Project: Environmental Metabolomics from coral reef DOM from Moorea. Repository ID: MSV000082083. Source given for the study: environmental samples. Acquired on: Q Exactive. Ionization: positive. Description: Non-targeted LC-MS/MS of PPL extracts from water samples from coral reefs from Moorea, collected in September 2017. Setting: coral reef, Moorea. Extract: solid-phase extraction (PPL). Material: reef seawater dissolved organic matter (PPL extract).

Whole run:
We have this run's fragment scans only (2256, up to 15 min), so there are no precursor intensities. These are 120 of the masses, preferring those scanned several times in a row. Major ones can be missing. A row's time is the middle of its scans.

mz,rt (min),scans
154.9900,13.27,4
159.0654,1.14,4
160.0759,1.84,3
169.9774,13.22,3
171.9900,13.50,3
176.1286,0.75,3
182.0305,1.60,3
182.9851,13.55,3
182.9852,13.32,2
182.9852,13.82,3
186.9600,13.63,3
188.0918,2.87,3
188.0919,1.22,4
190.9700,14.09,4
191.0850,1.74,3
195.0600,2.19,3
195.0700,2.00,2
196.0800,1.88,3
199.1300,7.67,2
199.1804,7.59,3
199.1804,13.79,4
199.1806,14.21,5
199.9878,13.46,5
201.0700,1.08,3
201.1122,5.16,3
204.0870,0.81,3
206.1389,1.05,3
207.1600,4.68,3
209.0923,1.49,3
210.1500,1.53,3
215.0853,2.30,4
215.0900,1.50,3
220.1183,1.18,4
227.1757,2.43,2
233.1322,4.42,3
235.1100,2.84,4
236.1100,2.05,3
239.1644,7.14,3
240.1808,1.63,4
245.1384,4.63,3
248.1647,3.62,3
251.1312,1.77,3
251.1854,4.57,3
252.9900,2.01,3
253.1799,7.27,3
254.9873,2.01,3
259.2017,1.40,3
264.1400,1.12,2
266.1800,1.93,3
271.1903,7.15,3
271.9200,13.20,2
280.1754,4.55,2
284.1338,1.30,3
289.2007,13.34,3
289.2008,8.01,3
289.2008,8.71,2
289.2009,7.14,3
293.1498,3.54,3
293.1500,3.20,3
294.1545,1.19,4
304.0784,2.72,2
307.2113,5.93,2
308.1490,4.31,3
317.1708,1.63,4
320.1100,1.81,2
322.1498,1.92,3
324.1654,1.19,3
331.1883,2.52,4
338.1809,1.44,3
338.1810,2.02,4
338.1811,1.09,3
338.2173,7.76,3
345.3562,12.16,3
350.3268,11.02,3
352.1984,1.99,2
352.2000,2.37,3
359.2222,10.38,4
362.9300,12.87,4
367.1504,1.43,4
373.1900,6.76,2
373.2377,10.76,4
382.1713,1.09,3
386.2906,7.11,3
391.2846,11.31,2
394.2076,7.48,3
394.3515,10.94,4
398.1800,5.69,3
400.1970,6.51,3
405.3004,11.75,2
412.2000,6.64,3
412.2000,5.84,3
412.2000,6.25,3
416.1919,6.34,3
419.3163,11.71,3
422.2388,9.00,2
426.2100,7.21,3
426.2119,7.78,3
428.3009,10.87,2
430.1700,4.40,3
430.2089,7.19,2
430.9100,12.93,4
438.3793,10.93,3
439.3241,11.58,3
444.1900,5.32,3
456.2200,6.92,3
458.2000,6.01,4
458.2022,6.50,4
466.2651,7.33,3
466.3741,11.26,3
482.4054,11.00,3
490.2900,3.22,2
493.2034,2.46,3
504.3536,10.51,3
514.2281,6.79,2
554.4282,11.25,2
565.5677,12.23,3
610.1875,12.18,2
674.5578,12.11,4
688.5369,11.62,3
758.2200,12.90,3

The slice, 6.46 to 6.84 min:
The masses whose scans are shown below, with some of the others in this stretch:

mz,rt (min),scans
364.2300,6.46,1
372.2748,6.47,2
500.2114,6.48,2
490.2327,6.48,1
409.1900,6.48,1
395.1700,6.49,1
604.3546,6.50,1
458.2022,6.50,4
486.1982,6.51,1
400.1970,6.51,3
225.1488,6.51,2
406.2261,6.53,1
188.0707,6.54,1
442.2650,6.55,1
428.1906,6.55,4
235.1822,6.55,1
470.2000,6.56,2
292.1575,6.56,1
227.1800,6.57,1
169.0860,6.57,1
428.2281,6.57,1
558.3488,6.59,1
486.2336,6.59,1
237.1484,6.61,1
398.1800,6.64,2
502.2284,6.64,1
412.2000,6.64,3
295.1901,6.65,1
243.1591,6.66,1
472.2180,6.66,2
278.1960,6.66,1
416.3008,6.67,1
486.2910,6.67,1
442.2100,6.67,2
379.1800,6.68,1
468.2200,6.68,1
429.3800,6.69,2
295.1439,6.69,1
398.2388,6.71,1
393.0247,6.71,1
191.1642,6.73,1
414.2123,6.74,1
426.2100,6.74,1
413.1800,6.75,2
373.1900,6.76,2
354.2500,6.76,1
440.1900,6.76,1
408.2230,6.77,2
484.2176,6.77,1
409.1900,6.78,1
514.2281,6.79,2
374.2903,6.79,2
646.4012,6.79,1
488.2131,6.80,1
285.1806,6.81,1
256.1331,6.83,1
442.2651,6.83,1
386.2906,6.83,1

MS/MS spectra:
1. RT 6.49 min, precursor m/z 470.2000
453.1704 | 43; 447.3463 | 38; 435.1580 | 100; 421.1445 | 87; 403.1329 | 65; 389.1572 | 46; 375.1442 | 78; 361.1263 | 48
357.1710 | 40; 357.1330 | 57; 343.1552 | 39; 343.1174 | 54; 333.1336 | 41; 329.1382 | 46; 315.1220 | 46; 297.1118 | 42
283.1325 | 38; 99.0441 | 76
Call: Ion C22H32NO10+, likely [M+NH4]+ of C22H28O10; structure open.
Annotated peaks:
375.1442 C20H23O7+
357.1710 C21H25O5+
357.1330 C20H21O6+
343.1552 C20H23O5+
343.1174 C19H19O6+
333.1336 C18H21O6+
329.1382 C19H21O5+
99.0441 C5H7O2+

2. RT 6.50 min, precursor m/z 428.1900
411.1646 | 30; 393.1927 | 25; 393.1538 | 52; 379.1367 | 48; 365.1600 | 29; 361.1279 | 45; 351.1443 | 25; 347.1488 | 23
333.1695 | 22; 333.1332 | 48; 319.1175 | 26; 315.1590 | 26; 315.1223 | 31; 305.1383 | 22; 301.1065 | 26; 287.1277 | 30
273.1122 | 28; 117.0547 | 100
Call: Ion C20H30NO9+, likely [M+NH4]+ of C20H26O9; structure open.
Annotated peaks:
411.1646 C20H27O9+ (NH3 lost)
393.1538 C20H25O8+ (H2O + NH3 lost)
365.1600 C19H25O7+ (CH5NO2 lost)
361.1279 C19H21O7+
351.1443 C18H23O7+ (C2H7NO2 lost)
347.1488 C19H23O6+
333.1695 C19H25O5+ (CH5NO4 lost)
333.1332 C18H21O6+
319.1175 C17H19O6+
315.1590 C19H23O4+
315.1223 C18H19O5+
305.1383 C17H21O5+
301.1065 C17H17O5+
287.1277 C17H19O4+
117.0547 C5H9O3+

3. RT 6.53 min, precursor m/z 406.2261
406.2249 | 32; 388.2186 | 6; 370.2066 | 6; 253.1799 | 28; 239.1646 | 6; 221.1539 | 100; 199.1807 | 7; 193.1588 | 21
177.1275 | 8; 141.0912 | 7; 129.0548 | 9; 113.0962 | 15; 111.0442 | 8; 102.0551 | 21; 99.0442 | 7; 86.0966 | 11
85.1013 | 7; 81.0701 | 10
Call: Ion C19H36NO6S+, likely [M+H]+ of C19H35NO6S; structure open.
Annotated peaks:
406.2249 C19H36NO6S+ (precursor)
253.1799 C15H25O3+
239.1646 C14H23O3+
221.1539 C14H21O2+
193.1588 C13H21O+
177.1275 C12H17O+
141.0912 C8H13O2+
129.0548 C6H9O3+
113.0962 C7H13O+
111.0442 C6H7O2+
102.0551 C4H8NO2+
99.0442 C5H7O2+
86.0966 C5H12N+
85.1013 C6H13+
81.0701 C6H9+

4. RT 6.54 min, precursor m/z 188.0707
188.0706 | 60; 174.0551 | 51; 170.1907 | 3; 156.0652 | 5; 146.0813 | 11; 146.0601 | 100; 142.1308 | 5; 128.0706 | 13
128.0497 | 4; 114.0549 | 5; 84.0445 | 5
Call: Composition C11H10NO2+; not identified further.
Annotated peaks:
188.0706 C11H10NO2+ (precursor)
174.0551 C10H8NO2+ (CH2 lost)
146.0601 C9H8NO+ (C2H2O lost)
84.0445 C4H6NO+

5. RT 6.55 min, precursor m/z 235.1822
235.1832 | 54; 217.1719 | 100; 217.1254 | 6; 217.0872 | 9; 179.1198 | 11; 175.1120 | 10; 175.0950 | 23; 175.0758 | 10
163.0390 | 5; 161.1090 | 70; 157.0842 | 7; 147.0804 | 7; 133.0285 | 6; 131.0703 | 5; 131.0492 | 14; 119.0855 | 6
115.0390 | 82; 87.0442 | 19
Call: Ion C12H28O2P+, likely [M+H]+ of C12H27O2P; structure open. A better scan would help confirm this.
Annotated peaks:
235.1832 C12H28O2P+ (precursor)
179.1198 C8H20O2P+ (C4H8 lost)

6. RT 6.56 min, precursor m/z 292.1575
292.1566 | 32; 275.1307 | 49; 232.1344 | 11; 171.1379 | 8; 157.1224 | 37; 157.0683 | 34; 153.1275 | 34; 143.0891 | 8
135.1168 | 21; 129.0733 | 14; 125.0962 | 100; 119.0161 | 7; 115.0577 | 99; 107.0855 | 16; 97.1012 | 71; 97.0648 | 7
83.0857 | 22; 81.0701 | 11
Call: Composition C13H26NO4S+; not identified further. A better scan would help confirm this.
Annotated peaks:
292.1566 C13H26NO4S+ (precursor)
275.1307 C13H23O4S+ (NH3 lost)
171.1379 C10H19O2+
157.1224 C9H17O2+
157.0683 C8H13OS+
153.1275 C10H17O+
143.0891 C8H15S+
135.1168 C10H15+
129.0733 C7H13S+
125.0962 C8H13O+
119.0161 C4H7O2S+
115.0577 C6H11S+
107.0855 C8H11+
97.1012 C7H13+
97.0648 C6H9O+
83.0857 C6H11+
81.0701 C6H9+

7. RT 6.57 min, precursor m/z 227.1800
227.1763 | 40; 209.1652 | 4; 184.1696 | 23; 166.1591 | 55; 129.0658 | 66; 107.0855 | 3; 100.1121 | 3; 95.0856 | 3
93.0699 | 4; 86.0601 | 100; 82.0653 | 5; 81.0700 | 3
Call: No annotation.

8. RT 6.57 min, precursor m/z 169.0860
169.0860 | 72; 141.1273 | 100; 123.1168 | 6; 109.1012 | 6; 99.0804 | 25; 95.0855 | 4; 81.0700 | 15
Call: Composition C9H13O3+; not identified further.

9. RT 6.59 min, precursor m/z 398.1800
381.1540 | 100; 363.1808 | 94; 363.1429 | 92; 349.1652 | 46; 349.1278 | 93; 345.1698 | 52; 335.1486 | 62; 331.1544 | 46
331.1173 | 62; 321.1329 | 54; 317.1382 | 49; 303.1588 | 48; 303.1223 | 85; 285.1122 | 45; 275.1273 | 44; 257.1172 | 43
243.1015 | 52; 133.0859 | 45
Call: Ion C19H28NO8+, likely [M+NH4]+ of C19H24O8; structure open.
Annotated peaks:
381.1540 C19H25O8+ (NH3 lost)
363.1429 C19H23O7+ (H2O + NH3 lost)
349.1278 C18H21O7+
335.1486 C18H23O6+ (CH5NO2 lost)
331.1173 C18H19O6+
321.1329 C17H21O6+ (C2H7NO2 lost)
317.1382 C18H21O5+
303.1588 C18H23O4+ (CH5NO4 lost)
303.1223 C17H19O5+
285.1122 C17H17O4+
275.1273 C16H19O4+
257.1172 C16H17O3+
133.0859 C6H13O3+

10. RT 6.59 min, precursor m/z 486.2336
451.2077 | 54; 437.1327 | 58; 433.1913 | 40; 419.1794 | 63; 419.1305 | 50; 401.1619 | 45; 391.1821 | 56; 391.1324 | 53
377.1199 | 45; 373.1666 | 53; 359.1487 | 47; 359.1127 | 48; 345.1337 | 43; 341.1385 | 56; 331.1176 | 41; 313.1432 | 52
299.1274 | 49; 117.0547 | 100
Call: Composition C23H36NO10+; not identified further.

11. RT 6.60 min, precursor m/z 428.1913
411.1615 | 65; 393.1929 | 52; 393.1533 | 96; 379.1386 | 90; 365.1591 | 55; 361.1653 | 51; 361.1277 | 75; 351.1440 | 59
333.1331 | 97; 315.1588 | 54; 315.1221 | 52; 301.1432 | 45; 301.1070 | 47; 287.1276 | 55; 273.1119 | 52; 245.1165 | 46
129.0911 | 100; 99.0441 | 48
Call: Ion C20H30NO9+, likely [M+NH4]+ of C20H26O9; structure open.
Annotated peaks:
393.1533 C20H25O8+ (H2O + NH3 lost)
379.1386 C19H23O8+
365.1591 C19H25O7+ (CH5NO2 lost)
361.1277 C19H21O7+
351.1440 C18H23O7+ (C2H7NO2 lost)
333.1331 C18H21O6+
315.1588 C19H23O4+
315.1221 C18H19O5+
301.1432 C18H21O4+
301.1070 C17H17O5+
287.1276 C17H19O4+
245.1165 C15H17O3+
129.0911 C7H13O2+
99.0441 C5H7O2+

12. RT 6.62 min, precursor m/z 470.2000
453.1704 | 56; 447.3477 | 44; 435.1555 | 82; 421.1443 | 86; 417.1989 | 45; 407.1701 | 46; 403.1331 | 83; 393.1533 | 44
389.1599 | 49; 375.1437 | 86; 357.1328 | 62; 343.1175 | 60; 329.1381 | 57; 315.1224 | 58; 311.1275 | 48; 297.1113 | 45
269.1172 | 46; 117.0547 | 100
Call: Composition C22H32NO10+; not identified further.
Annotated peaks:
417.1989 C19H31NO9+•
407.1701 C21H27O8+ (CH5NO2 lost)
393.1533 C20H25O8+ (C2H7NO2 lost)
389.1599 C21H25O7+
375.1437 C20H23O7+
357.1328 C20H21O6+
343.1175 C19H19O6+
329.1381 C19H21O5+
311.1275 C19H19O4+
117.0547 C5H9O3+

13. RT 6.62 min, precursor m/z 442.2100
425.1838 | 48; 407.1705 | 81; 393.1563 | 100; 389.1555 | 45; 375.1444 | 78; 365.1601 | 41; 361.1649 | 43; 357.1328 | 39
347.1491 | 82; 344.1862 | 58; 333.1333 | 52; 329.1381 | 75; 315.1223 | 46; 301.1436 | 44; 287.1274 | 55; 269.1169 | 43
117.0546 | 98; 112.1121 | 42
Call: Composition C21H32NO9+; not identified further.
Annotated peaks:
407.1705 C21H27O8+ (H2O + NH3 lost)
393.1563 C20H25O8+
375.1444 C20H23O7+
365.1601 C19H25O7+ (C2H7NO2 lost)
361.1649 C20H25O6+
357.1328 C20H21O6+
347.1491 C19H23O6+
344.1862 C20H26NO4+
333.1333 C18H21O6+
329.1381 C19H21O5+
315.1223 C18H19O5+
301.1436 C18H21O4+
117.0546 C5H9O3+

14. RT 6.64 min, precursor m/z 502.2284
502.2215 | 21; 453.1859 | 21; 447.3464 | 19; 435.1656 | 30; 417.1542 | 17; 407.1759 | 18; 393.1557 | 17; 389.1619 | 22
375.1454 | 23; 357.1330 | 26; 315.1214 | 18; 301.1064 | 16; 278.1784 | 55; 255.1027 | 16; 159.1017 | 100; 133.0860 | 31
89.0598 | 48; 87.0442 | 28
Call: Best ion formula, uncertain: C23H36NO11+. This ion alone may not settle the call.
Annotated peaks:
435.1656 C22H27O9+
417.1542 C22H25O8+
393.1557 C20H25O8+
375.1454 C20H23O7+
357.1330 C20H21O6+
255.1027 C16H15O3+
159.1017 C8H15O3+
133.0860 C6H13O3+
89.0598 C4H9O2+
87.0442 C4H7O2+

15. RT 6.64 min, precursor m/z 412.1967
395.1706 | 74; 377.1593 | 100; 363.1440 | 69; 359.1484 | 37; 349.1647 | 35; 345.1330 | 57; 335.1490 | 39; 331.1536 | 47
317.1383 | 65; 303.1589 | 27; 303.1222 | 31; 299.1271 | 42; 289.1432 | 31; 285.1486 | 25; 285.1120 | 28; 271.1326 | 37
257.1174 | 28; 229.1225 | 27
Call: Ion C20H30NO8+, likely [M+NH4]+ of C20H26O8; structure open.
Annotated peaks:
395.1706 C20H27O8+ (NH3 lost)
377.1593 C20H25O7+ (H2O + NH3 lost)
363.1440 C19H23O7+
359.1484 C20H23O6+ (2 H2O + NH3 lost)
349.1647 C19H25O6+ (CH5NO2 lost)
345.1330 C19H21O6+
335.1490 C18H23O6+ (C2H7NO2 lost)
331.1536 C19H23O5+
317.1383 C18H21O5+
303.1589 C18H23O4+
303.1222 C17H19O5+
299.1271 C18H19O4+
289.1432 C17H21O4+
285.1486 C18H21O3+
285.1120 C17H17O4+
271.1326 C17H19O3+
229.1225 C15H17O2+

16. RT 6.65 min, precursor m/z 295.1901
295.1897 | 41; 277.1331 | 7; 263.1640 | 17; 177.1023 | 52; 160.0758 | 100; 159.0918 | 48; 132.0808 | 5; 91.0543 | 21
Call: Composition C17H27O4+; not identified further. A better scan would help confirm this. Some main peaks are unassigned, so the spectrum may be mixed.

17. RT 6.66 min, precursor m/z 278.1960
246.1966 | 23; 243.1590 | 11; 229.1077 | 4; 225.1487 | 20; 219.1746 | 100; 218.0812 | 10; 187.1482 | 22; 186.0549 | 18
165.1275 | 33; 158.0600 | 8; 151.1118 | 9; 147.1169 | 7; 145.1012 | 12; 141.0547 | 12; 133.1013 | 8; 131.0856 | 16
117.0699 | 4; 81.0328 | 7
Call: Composition C13H28NO5+; not identified further. A better scan would help confirm this. Some main peaks are unassigned, so the spectrum may be mixed.

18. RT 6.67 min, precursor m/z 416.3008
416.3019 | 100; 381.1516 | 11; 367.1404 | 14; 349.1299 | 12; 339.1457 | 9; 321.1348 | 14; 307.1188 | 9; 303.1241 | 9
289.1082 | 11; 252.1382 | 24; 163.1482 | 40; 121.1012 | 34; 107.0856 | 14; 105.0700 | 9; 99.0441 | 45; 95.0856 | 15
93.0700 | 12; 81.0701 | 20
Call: Best ion formula, uncertain: C22H42NO6+.
Annotated peaks:
416.3019 C22H42NO6+ (precursor)
163.1482 C12H19+
121.1012 C9H13+
107.0856 C8H11+
105.0700 C8H9+
99.0441 C5H7O2+
95.0856 C7H11+
93.0700 C7H9+
81.0701 C6H9+

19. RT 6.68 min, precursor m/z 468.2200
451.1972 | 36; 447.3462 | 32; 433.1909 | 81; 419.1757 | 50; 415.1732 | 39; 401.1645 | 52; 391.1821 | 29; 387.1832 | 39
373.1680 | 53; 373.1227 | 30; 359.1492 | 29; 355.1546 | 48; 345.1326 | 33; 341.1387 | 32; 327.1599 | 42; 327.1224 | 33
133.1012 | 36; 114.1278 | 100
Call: Low-mass fragments fit 133.1012 C10H13+, 114.1278 C7H16N+.

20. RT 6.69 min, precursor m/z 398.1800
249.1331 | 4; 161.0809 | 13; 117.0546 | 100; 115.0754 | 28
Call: Ion C19H28NO8+, likely [M+NH4]+ of C19H24O8; structure open. A better scan would help confirm this.
Annotated peaks:
161.0809 C7H13O4+
117.0546 C5H9O3+
115.0754 C6H11O2+

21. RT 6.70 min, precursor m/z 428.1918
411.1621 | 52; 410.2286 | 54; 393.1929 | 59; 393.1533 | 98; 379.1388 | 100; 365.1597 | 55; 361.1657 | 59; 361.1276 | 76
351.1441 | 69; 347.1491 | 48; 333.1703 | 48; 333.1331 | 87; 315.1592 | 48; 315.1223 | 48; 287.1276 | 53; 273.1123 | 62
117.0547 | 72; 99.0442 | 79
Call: Ion C20H30NO9+, likely [M+NH4]+ of C20H26O9; structure open.
Annotated peaks:
393.1533 C20H25O8+ (H2O + NH3 lost)
379.1388 C19H23O8+
365.1597 C19H25O7+ (CH5NO2 lost)
361.1276 C19H21O7+
351.1441 C18H23O7+ (C2H7NO2 lost)
347.1491 C19H23O6+
333.1703 C19H25O5+ (CH5NO4 lost)
333.1331 C18H21O6+
315.1592 C19H23O4+
315.1223 C18H19O5+
287.1276 C17H19O4+
117.0547 C5H9O3+
99.0442 C5H7O2+

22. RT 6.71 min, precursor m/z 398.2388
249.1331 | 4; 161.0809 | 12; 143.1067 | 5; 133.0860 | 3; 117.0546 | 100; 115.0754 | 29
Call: [M+NH4]+ of C17H32O9; best candidate, uncertain: C=COCCOCCOCCOCCOCCOCCOCC(=O)OC. Class: Carboxylic acids and derivatives.
Annotated peaks:
161.0809 C7H13O4+
143.1067 C8H15O2+
117.0546 C5H9O3+
115.0754 C6H11O2+
Chance of each structure for C17H32O9 [M+NH4]+:
C=COCCOCCOCCOCCOCCOCCOCC(=O)OC (0.51)
CCCC(=O)OCCOCCOCCOCCOCCOCC(=O)OC (0.05)
COC(=O)COCCOCCOCCOCCOCC(=O)OC(C)(C)C (0.04)
C=COCCOCCOCCOCCOCCOCCOCCC(=O)O (0.03)
other (0.37)

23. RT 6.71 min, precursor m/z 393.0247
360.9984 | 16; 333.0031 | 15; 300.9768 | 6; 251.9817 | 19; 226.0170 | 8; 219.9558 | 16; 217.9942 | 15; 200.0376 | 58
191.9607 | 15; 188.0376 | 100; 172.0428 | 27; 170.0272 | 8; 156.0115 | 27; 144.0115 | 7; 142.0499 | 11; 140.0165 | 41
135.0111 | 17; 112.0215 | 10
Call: Neutral losses: CH4O to 360.9984, C2H4O2 to 333.0031. Low-mass fragments fit 142.0499 C6H8NO3+.

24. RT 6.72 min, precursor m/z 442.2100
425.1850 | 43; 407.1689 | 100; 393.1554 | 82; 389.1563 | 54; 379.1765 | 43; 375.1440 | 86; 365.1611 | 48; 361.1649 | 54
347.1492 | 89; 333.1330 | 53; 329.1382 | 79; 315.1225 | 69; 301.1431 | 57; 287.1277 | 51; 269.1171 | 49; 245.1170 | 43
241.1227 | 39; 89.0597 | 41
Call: Ion C21H32NO9+, likely [M+NH4]+ of C21H28O9; structure open.
Annotated peaks:
407.1689 C21H27O8+ (H2O + NH3 lost)
393.1554 C20H25O8+
379.1765 C20H27O7+ (CH5NO2 lost)
375.1440 C20H23O7+
365.1611 C19H25O7+ (C2H7NO2 lost)
361.1649 C20H25O6+
347.1492 C19H23O6+
333.1330 C18H21O6+
329.1382 C19H21O5+
315.1225 C18H19O5+
301.1431 C18H21O4+
245.1170 C15H17O3+
241.1227 C16H17O2+
89.0597 C4H9O2+

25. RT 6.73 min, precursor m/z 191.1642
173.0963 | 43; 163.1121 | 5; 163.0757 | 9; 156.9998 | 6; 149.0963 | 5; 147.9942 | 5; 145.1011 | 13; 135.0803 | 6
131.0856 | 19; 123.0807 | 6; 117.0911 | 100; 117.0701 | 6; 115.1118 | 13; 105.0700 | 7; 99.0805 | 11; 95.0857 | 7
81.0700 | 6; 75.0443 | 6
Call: Ion C10H23O3+, likely [M+H]+ of C10H22O3; structure open.
Annotated peaks:
117.0911 C6H13O2+ (C4H10O lost)
115.1118 C7H15O+ (C3H8O2 lost)
99.0805 C6H11O+
95.0857 C7H11+
81.0700 C6H9+
75.0443 C3H7O2+

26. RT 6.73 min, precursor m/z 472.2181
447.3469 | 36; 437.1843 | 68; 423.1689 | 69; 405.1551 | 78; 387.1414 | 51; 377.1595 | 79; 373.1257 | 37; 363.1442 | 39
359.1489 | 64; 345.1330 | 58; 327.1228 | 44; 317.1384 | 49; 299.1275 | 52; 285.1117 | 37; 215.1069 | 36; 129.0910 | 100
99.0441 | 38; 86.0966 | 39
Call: Composition C22H34NO10+; not identified further.
Annotated peaks:
405.1551 C21H25O8+
377.1595 C20H25O7+
363.1442 C19H23O7+
359.1489 C20H23O6+
345.1330 C19H21O6+
327.1228 C19H19O5+
215.1069 C14H15O2+
129.0910 C7H13O2+
99.0441 C5H7O2+

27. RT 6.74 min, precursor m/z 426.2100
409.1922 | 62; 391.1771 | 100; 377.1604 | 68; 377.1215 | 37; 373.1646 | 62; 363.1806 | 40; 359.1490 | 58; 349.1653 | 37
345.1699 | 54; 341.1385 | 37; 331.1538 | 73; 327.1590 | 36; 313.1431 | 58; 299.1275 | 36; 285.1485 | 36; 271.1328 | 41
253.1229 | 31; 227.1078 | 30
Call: Ion C21H32NO8+, likely [M+NH4]+ of C21H28O8; structure open.
Annotated peaks:
391.1771 C21H27O7+ (H2O + NH3 lost)
377.1604 C20H25O7+
373.1646 C21H25O6+ (2 H2O + NH3 lost)
363.1806 C20H27O6+ (CH5NO2 lost)
359.1490 C20H23O6+
349.1653 C19H25O6+ (C2H7NO2 lost)
345.1699 C20H25O5+
341.1385 C20H21O5+
331.1538 C19H23O5+
327.1590 C20H23O4+
313.1431 C19H21O4+
299.1275 C18H19O4+
285.1485 C18H21O3+

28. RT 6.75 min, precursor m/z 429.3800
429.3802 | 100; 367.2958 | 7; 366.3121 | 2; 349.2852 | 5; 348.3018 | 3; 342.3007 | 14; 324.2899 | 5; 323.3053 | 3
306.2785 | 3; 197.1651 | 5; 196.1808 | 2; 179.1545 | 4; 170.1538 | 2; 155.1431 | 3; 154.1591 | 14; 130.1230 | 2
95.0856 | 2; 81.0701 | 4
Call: Tentative formulas, best first: C23H49N4O3+ 0.09. Low-mass fragments fit 155.1431 C10H19O+, 154.1591 C10H20N+, 130.1230 C7H16NO+, 95.0856 C7H11+, 81.0701 C6H9+.

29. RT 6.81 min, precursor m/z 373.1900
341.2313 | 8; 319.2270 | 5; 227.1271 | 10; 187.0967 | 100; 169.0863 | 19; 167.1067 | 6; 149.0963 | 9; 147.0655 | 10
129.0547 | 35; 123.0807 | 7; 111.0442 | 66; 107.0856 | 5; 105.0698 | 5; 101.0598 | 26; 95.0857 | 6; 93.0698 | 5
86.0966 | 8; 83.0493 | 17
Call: Possibly a dimer of the ion at 187.0967. Low-mass fragments fit 149.0963 C10H13O+, 147.0655 C6H11O4+, 129.0547 C6H9O3+, 123.0807 C8H11O+, 111.0442 C6H7O2+, 107.0856 C8H11+, 105.0698 C8H9+, 101.0598 C5H9O2+, 95.0857 C7H11+, 93.0698 C7H9+, 86.0966 C5H12N+, 83.0493 C5H7O+.

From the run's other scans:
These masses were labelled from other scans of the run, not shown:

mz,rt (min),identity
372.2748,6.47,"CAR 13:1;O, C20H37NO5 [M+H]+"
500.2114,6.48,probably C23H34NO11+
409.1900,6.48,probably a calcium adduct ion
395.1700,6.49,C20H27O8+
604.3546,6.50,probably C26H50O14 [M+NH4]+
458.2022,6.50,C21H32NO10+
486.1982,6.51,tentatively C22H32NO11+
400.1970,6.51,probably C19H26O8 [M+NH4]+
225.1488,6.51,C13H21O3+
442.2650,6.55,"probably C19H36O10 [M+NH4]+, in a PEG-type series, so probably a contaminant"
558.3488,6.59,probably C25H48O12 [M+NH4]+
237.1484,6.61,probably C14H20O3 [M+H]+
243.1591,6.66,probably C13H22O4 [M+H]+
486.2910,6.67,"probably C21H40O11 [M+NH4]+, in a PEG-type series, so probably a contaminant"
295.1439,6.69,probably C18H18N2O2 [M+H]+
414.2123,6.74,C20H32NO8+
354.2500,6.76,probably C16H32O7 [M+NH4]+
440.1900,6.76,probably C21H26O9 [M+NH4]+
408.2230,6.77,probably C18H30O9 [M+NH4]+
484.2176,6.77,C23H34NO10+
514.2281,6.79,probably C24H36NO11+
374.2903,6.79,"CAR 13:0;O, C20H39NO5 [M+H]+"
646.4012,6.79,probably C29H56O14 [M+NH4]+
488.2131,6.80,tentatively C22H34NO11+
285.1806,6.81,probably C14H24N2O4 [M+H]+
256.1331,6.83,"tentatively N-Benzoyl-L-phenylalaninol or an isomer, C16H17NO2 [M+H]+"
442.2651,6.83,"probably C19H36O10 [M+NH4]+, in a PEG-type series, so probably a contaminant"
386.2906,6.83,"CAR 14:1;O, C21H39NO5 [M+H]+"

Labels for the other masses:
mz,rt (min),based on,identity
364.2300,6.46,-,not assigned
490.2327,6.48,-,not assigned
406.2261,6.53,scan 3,probably C19H35NO6S [M+H]+
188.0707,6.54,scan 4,C11H10NO2+
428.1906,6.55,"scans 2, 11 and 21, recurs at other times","probably C20H26O9 [M+NH4]+ (perhaps background, or a peak's tail)"
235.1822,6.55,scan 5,probably C12H27O2P [M+H]+
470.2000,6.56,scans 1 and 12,probably C22H28O10 [M+NH4]+
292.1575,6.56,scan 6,probably C13H26NO4S+
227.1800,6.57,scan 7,not assigned
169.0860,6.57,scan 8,probably C9H13O3+
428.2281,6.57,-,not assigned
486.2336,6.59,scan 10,probably C23H36NO10+
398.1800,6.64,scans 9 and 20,probably C19H24O8 [M+NH4]+
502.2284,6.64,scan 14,tentatively C23H36NO11+
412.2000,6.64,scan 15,probably C20H26O8 [M+NH4]+
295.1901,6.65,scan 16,probably C17H27O4+ (the spectrum may be mixed)
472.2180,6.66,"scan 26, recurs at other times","C22H34NO10+ (perhaps background, or a peak's tail)"
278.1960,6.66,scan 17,probably C13H28NO5+ (the spectrum may be mixed)
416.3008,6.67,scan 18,tentatively C22H42NO6+
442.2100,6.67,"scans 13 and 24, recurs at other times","probably C21H28O9 [M+NH4]+ (perhaps background, or a peak's tail)"
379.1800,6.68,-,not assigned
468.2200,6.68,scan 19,not assigned
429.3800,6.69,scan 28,not assigned
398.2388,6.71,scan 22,"tentatively C=COCCOCCOCCOCCOCCOCCOCC(=O)OC, C17H32O9 [M+NH4]+, usually a lab contaminant"
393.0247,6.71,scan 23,not assigned
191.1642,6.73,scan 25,probably C10H22O3 [M+H]+
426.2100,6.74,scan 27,probably C21H28O8 [M+NH4]+
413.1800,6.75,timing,probably [M+Na]+ of the molecule that gives 408.2230 (C18H30O9)
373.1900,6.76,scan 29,not assigned
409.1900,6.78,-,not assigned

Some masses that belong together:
- At 6.77 min, 2 masses probably come from one molecule, C18H30O9: 408.2230 [M+NH4]+ and 413.1800 [M+Na]+.